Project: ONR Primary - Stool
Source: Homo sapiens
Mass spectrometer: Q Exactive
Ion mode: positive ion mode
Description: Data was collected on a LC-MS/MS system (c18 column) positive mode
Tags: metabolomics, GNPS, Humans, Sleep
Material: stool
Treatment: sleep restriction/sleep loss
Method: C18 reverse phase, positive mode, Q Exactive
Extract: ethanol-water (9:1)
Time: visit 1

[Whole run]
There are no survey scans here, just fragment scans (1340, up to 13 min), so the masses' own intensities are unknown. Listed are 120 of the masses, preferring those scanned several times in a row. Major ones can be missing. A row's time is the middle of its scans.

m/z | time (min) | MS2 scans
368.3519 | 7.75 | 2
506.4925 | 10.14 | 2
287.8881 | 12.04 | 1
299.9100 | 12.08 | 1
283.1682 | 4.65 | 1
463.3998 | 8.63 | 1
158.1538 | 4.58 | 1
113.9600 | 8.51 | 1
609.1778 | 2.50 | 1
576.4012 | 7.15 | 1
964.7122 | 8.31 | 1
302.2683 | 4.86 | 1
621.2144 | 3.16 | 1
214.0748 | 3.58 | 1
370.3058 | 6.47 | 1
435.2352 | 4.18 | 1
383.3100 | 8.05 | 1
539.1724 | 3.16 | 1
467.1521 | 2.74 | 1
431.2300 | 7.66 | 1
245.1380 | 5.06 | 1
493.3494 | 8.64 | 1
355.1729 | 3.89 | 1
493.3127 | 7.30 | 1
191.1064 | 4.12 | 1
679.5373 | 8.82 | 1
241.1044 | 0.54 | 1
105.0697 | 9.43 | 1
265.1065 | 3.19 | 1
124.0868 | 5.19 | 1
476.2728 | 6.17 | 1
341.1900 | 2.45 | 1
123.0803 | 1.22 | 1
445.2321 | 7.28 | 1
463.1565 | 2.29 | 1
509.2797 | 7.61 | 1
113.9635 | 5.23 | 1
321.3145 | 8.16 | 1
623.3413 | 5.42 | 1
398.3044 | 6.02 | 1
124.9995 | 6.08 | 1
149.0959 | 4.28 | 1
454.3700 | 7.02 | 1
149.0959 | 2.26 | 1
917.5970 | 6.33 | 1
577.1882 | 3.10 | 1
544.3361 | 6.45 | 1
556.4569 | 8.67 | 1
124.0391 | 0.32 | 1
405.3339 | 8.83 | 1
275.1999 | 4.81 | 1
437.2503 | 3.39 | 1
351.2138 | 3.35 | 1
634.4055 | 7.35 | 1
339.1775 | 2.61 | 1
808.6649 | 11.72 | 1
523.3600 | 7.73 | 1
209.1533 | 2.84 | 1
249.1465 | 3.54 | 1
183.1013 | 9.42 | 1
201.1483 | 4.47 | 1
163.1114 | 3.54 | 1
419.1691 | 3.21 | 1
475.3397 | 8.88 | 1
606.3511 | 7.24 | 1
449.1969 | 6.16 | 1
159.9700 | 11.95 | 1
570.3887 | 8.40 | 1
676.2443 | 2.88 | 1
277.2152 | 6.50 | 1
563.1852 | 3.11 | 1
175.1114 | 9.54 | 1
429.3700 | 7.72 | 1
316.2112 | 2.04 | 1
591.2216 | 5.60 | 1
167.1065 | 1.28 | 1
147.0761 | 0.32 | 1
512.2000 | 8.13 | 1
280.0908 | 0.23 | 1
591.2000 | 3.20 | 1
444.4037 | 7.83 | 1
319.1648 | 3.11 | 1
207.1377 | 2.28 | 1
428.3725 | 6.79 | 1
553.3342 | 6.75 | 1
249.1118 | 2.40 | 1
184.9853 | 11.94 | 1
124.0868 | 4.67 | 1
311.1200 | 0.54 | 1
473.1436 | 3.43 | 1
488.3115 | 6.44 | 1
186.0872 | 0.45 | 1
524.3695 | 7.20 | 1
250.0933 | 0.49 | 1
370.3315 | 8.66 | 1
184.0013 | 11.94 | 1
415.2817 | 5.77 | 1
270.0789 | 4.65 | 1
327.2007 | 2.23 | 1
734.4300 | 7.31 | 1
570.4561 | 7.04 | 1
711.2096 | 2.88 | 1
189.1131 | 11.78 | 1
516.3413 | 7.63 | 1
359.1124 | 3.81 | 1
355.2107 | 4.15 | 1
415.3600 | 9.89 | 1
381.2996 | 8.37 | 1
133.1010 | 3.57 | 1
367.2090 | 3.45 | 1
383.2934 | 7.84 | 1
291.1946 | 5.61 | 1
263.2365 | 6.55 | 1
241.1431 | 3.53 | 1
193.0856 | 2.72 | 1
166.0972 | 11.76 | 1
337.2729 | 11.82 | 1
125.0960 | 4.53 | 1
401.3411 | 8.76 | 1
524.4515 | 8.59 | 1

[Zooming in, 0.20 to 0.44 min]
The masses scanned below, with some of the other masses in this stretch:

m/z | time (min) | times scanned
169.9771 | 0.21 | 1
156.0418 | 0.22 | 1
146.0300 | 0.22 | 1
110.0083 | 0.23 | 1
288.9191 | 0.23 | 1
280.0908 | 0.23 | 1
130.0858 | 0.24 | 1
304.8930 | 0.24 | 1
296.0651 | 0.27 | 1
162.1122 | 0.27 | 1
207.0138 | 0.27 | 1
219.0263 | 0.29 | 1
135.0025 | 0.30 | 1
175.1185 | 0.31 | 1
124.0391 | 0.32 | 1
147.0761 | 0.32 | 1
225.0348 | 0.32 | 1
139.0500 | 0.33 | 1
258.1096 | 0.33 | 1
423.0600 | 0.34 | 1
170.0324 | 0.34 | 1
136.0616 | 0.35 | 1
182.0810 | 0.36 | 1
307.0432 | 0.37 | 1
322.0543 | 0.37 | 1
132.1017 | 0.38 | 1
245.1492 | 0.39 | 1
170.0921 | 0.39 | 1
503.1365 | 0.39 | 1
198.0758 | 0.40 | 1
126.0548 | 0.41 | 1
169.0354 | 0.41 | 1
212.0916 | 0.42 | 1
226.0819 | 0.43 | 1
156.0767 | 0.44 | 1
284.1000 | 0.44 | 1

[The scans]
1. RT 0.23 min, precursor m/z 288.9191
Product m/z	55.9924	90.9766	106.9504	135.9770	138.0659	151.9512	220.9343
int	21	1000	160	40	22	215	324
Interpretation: Likely inorganic or metal-containing ion.

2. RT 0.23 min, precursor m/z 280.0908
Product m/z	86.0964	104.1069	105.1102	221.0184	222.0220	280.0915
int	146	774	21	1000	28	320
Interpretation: [M+Na]+ of C8H20NO6P: Glycero-3-phosphocholine, C[N+](C)(C)CCOP(=O)([O-])OCC(O)CO. Likely class: Glycerophospholipids.
Ranked candidates for C8H20NO6P [M+Na]+:
98% Glycero-3-phosphocholine, C[N+](C)(C)CCOP(=O)([O-])OCC(O)CO
2% other
Assigned peaks:
m/z 280.0915 C8H20NNaO6P+ (precursor)
m/z 221.0184 C5H11NaO6P+ (*CCOP(=O)([O-])OCC(O)CO)
m/z 104.1069 C5H14NO+ choline
m/z 86.0964 C5H12N+

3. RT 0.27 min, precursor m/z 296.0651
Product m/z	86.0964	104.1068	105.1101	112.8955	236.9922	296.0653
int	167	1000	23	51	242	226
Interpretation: Elutes with scan 2, and the two masses fit one molecule, C8H20NO6P, as [M+Na]+ there and [M+K]+ here. Likely Glycero-3-phosphocholine, C[N+](C)(C)CCOP(=O)([O-])OCC(O)CO (C8H20NO6P, [M+K]+).
Ranked candidates for C8H20NO6P [M+K]+:
78% Glycero-3-phosphocholine, C[N+](C)(C)CCOP(=O)([O-])OCC(O)CO
22% other
Assigned peaks:
m/z 296.0653 C8H20KNO6P+ (precursor)
m/z 236.9922 C5H11KO6P+ (*CCOP(=O)([O-])OCC(O)CO)
m/z 104.1068 C5H14NO+ choline
m/z 86.0964 C5H12N+

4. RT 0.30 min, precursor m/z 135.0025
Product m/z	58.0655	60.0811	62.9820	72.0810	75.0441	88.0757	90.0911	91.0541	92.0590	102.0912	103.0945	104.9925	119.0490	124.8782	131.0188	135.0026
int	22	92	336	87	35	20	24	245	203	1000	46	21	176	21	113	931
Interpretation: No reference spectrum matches. No confident formula.

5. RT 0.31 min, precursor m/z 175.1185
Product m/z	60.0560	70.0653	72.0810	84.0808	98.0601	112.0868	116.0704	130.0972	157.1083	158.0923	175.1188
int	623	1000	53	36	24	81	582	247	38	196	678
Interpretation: C6H14N4O2, seen as [M+H]+. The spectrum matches Arginine, NC(CCCNC(=N)N)C(=O)O (MSI level 2).
Assigned peaks:
m/z 175.1188 C6H15N4O2+ (precursor)
m/z 158.0923 C6H12N3O2+
m/z 157.1083 C6H13N4O+
m/z 130.0972 C5H12N3O+
m/z 116.0704 C5H10NO2+ (*CCCC(N)C(=O)O)
m/z 112.0868 C5H10N3+
m/z 98.0601 C5H8NO+
m/z 72.0810 C4H10N+
m/z 70.0653 C4H8N+

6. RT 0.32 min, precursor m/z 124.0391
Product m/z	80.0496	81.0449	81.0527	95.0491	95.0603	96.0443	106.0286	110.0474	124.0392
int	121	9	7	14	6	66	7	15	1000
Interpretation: Likely nicotinic acid, O=C(O)c1cccnc1 (C6H5NO2, [M+H]+). Likely class: Pyridines and derivatives.
Ranked candidates for C6H5NO2 [M+H]+:
87% nicotinic acid, O=C(O)c1cccnc1
13% other
Assigned peaks:
m/z 124.0392 C6H6NO2+ (precursor)
m/z 106.0286 C6H4NO+
m/z 96.0443 C5H6NO+
m/z 80.0496 C5H6N+

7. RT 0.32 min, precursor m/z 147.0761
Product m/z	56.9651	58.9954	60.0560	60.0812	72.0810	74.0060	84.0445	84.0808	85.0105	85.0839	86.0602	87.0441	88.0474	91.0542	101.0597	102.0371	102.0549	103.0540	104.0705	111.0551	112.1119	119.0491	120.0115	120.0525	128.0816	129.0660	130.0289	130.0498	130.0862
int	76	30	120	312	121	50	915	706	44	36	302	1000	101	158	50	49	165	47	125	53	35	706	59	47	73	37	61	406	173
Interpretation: Likely Glutamine, NC(=O)CCC(N)C(=O)O (C5H10N2O3, [M+H]+).
Ranked candidates for C5H10N2O3 [M+H]+:
78% Glutamine, NC(=O)CCC(N)C(=O)O
22% other
Assigned peaks:
m/z 130.0498 C5H8NO3+
m/z 111.0551 C5H7N2O+
m/z 104.0705 C4H10NO2+
m/z 102.0549 C4H8NO2+
m/z 87.0441 C4H7O2+
m/z 86.0602 C4H8NO+
m/z 84.0445 C4H6NO+
m/z 72.0810 C4H10N+
m/z 60.0812 C3H10N+

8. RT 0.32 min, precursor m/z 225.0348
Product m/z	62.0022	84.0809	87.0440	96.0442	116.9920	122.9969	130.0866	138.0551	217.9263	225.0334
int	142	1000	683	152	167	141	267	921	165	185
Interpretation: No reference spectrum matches. No confident formula. Small ions: 138.0551 C7H8NO2+.

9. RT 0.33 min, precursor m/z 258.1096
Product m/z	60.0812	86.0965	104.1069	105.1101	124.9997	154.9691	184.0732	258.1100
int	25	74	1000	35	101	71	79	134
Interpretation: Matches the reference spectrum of Glycero-3-phosphocholine. Formula C8H21NO6P, ion [M]+, structure C[N+](C)(C)CCOP(=O)(O)OCC(O)CO.
Assigned peaks:
m/z 258.1100 C8H21NO6P+ (precursor)
m/z 184.0732 C5H15NO4P+
m/z 124.9997 C2H6O4P+
m/z 104.1069 C5H14NO+
m/z 86.0965 C5H12N+
m/z 60.0812 C3H10N+

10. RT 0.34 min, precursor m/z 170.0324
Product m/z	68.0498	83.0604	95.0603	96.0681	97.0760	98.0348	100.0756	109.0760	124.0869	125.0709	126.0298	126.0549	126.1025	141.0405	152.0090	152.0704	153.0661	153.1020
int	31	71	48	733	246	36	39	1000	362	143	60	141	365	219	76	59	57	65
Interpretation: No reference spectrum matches. No confident formula.

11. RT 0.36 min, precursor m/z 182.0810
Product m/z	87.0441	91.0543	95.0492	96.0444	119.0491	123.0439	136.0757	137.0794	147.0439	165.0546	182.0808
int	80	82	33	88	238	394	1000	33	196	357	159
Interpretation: Neutral formula C9H11NO3 ([M+H]+); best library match Tyrosine, SMILES NC(Cc1ccc(O)cc1)C(=O)O.
Assigned peaks:
m/z 182.0808 C9H12NO3+ (precursor)
m/z 165.0546 C9H9O3+
m/z 147.0439 C9H7O2+
m/z 136.0757 C8H10NO+
m/z 123.0439 C7H7O2+
m/z 119.0491 C8H7O+
m/z 95.0492 C6H7O+
m/z 91.0543 C7H7+

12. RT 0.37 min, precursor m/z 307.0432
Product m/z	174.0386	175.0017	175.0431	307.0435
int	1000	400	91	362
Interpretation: Tentatively Inosine, O=c1nc[nH]c2c1ncn2C1OC(CO)C(O)C1O (C10H12N4O5, [M+K]+).
Assigned peaks:
m/z 307.0435 C10H12KN4O5+ (precursor)
m/z 175.0017 C5H4KN4O+

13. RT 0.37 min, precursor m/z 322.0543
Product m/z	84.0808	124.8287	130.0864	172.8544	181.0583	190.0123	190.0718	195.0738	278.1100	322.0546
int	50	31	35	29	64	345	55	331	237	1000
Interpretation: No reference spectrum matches. No confident formula. Mass differences fit C5H8O4 to 190.0123. Small ions: 84.0808 C5H10N+.

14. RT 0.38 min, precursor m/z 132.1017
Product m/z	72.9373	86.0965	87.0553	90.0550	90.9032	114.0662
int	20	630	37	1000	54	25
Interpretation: Likely formula C6H13NO2 ([M+H]+, ion C6H14NO2+). Likely class: Carboxylic acids and derivatives.
Ranked candidates for C6H13NO2 [M+H]+:
5% 2-(propan-2-ylamino)propanoic acid, CC(C)NC(C)C(=O)O
5% Leucine, CC(C)CC(N)C(=O)O
90% other
Assigned peaks:
m/z 90.0550 C3H8NO2+
m/z 86.0965 C5H12N+

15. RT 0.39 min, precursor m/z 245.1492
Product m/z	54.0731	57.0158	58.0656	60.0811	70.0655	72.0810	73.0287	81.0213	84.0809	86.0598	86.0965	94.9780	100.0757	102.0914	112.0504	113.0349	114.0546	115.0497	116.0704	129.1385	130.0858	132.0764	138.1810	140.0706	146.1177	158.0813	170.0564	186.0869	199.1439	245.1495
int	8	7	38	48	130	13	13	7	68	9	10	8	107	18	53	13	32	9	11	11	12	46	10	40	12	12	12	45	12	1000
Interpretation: The ion is C11H21N2O4+. Likely class: Carboxylic acids and derivatives.
Assigned peaks:
m/z 245.1495 C11H21N2O4+ (precursor)
m/z 199.1439 C10H19N2O2+
m/z 158.0813 C7H12NO3+
m/z 146.1177 C7H16NO2+
m/z 140.0706 C7H10NO2+
m/z 130.0858 C6H12NO2+
m/z 129.1385 C7H17N2+
m/z 116.0704 C5H10NO2+
m/z 115.0497 C4H7N2O2+
m/z 114.0546 C5H8NO2+
m/z 113.0349 C4H5N2O2+
m/z 102.0914 C5H12NO+
m/z 100.0757 C5H10NO+
m/z 86.0965 C5H12N+
m/z 86.0598 C4H8NO+
m/z 84.0809 C5H10N+
m/z 73.0287 C3H5O2+
m/z 72.0810 C4H10N+
m/z 70.0655 C4H8N+
m/z 60.0811 C3H10N+
m/z 58.0656 C3H8N+

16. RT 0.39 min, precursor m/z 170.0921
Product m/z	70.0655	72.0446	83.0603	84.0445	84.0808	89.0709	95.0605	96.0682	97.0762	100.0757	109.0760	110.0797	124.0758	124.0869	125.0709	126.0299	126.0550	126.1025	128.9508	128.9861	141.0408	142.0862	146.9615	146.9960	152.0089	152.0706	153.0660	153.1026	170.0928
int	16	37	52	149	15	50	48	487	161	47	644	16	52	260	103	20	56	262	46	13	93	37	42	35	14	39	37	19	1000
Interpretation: Tentative: 3-methylhistidine (C7H11N3O2, [M+H]+), Cn1cncc1CC(N)C(=O)O, or a close isomer. The isomer 1-Methyl-L-histidine (Cn1cnc(CC(N)C(=O)O)c1) fits about as well. Class: Organic acids and derivatives / Carboxylic acids and derivatives.
Assigned peaks:
m/z 170.0928 C7H12N3O2+ (precursor)
m/z 153.0660 C7H9N2O2+
m/z 126.1025 C6H12N3+
m/z 125.0709 C6H9N2O+
m/z 124.0869 C6H10N3+
m/z 109.0760 C6H9N2+
m/z 97.0762 C5H9N2+
m/z 95.0605 C5H7N2+
m/z 83.0603 C4H7N2+

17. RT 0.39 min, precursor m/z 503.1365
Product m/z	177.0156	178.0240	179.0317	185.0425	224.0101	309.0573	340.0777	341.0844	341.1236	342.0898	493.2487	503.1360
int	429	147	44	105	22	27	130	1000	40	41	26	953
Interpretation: Likely formula C19H28O14 ([M+Na]+, ion C19H28NaO14+). Likely class: Organooxygen compounds.
Ranked candidates for C19H28O14 [M+Na]+:
11% COc1cc(O)cc(OC2OC(CO)C(O)C(O)C2O)c1OC1OC(CO)C(O)C(O)C1O (in silico)
4% COc1c(OC2OC(CO)C(O)C(O)C2O)ccc(OC2OC(CO)C(O)C(O)C2O)c1O (in silico)
4% COc1cc(OC2OC(CO)C(O)C(O)C2O)cc(O)c1OC1OC(CO)C(O)C(O)C1O (in silico)
81% other
Assigned peaks:
m/z 503.1360 C19H28NaO14+ (precursor)
m/z 341.0844 C13H18NaO9+
m/z 340.0777 C13H17NaO9+•
m/z 185.0425 C6H10NaO5+
m/z 179.0317 C7H8NaO4+
m/z 178.0240 C7H7NaO4+•
m/z 177.0156 C7H6NaO4+

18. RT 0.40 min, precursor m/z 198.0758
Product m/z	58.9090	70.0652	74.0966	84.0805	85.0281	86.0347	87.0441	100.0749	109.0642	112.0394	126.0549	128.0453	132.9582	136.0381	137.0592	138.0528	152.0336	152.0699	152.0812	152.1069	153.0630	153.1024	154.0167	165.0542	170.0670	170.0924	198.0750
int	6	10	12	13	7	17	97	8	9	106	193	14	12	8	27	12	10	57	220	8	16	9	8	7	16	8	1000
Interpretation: Likely formula C9H11NO4 ([M+H]+, ion C9H12NO4+).
Ranked candidates for C9H11NO4 [M+H]+:
5% 4-(3-hydroxy-2-oxo-1-pyridinyl)butanoic acid, O=C(O)CCCn1cccc(O)c1=O
5% Endostemonine B, CC(CC(=O)O)OC(=O)c1ccc[nH]1
90% other
Assigned peaks:
m/z 198.0750 C9H12NO4+ (precursor)
m/z 152.0699 C8H10NO2+
m/z 152.0336 C7H6NO3+
m/z 137.0592 C8H9O2+
m/z 126.0549 C6H8NO2+
m/z 112.0394 C5H6NO2+
m/z 109.0642 C7H9O+
m/z 87.0441 C4H7O2+
m/z 84.0805 C5H10N+
m/z 70.0652 C4H8N+

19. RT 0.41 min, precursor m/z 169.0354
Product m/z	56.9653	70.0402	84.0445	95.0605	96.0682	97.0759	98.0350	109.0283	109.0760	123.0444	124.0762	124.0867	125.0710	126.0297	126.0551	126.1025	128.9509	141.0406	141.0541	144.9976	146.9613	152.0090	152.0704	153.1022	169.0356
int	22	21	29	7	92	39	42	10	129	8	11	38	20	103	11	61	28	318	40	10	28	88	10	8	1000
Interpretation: Likely Uric acid, O=c1[nH]c(=O)c2[nH]c(O)nc2[nH]1 (C5H4N4O3, [M+H]+).
Ranked candidates for C5H4N4O3 [M+H]+:
84% Uric acid, O=c1[nH]c(=O)c2[nH]c(O)nc2[nH]1
4% 2,4-dihydro-1H-pyrazolo[4,3-d]pyrimidine-3,5,7-trione, O=c1[nH]c(=O)c2[nH][nH]c(=O)c2[nH]1
12% other
Assigned peaks:
m/z 169.0356 C5H5N4O3+ (precursor)
m/z 141.0406 C4H5N4O2+
m/z 126.0297 C4H4N3O2+
m/z 98.0350 C3H4N3O+

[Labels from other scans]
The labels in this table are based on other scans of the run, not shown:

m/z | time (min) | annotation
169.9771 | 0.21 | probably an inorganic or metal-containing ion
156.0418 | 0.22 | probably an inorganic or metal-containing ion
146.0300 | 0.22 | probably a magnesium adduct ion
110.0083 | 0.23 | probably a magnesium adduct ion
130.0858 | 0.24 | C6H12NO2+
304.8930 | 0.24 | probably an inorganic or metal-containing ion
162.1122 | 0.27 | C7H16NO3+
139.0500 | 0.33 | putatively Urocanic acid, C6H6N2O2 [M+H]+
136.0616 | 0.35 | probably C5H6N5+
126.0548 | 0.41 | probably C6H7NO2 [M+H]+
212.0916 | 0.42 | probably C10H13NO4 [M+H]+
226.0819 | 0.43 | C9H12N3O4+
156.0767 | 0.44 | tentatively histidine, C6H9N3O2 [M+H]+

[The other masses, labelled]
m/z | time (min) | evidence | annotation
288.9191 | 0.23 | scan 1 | probably an inorganic or metal-containing ion
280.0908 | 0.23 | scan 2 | Glycero-3-phosphocholine, C8H20NO6P [M+Na]+
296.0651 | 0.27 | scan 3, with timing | probably [M+K]+ of the molecule that gives 280.0908 (Glycero-3-phosphocholine)
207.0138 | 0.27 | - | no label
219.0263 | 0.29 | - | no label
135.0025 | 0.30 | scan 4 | no label
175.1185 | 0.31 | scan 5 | putatively Arginine, C6H14N4O2 [M+H]+
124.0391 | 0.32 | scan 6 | likely nicotinic acid, C6H5NO2 [M+H]+
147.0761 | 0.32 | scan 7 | likely Glutamine, C5H10N2O3 [M+H]+
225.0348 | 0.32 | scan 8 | no label
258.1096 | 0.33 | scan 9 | putatively Glycero-3-phosphocholine, C8H21NO6P [M]+
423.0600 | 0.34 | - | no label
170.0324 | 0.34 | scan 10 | no label
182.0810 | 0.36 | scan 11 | putatively Tyrosine, C9H11NO3 [M+H]+
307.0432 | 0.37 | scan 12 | tentatively Inosine, C10H12N4O5 [M+K]+
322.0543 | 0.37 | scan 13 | no label
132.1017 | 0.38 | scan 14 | probably C6H13NO2 [M+H]+
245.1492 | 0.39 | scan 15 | C11H21N2O4+
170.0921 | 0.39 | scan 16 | tentatively 3-methylhistidine or an isomer, C7H11N3O2 [M+H]+
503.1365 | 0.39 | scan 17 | probably C19H28O14 [M+Na]+
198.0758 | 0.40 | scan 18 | probably C9H11NO4 [M+H]+
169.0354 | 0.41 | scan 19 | likely Uric acid, C5H4N4O3 [M+H]+
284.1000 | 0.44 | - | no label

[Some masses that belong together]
- At 0.23 min, 2 masses probably come from one molecule, Glycero-3-phosphocholine (C8H20NO6P): 280.0908 [M+Na]+ and 296.0651 [M+K]+.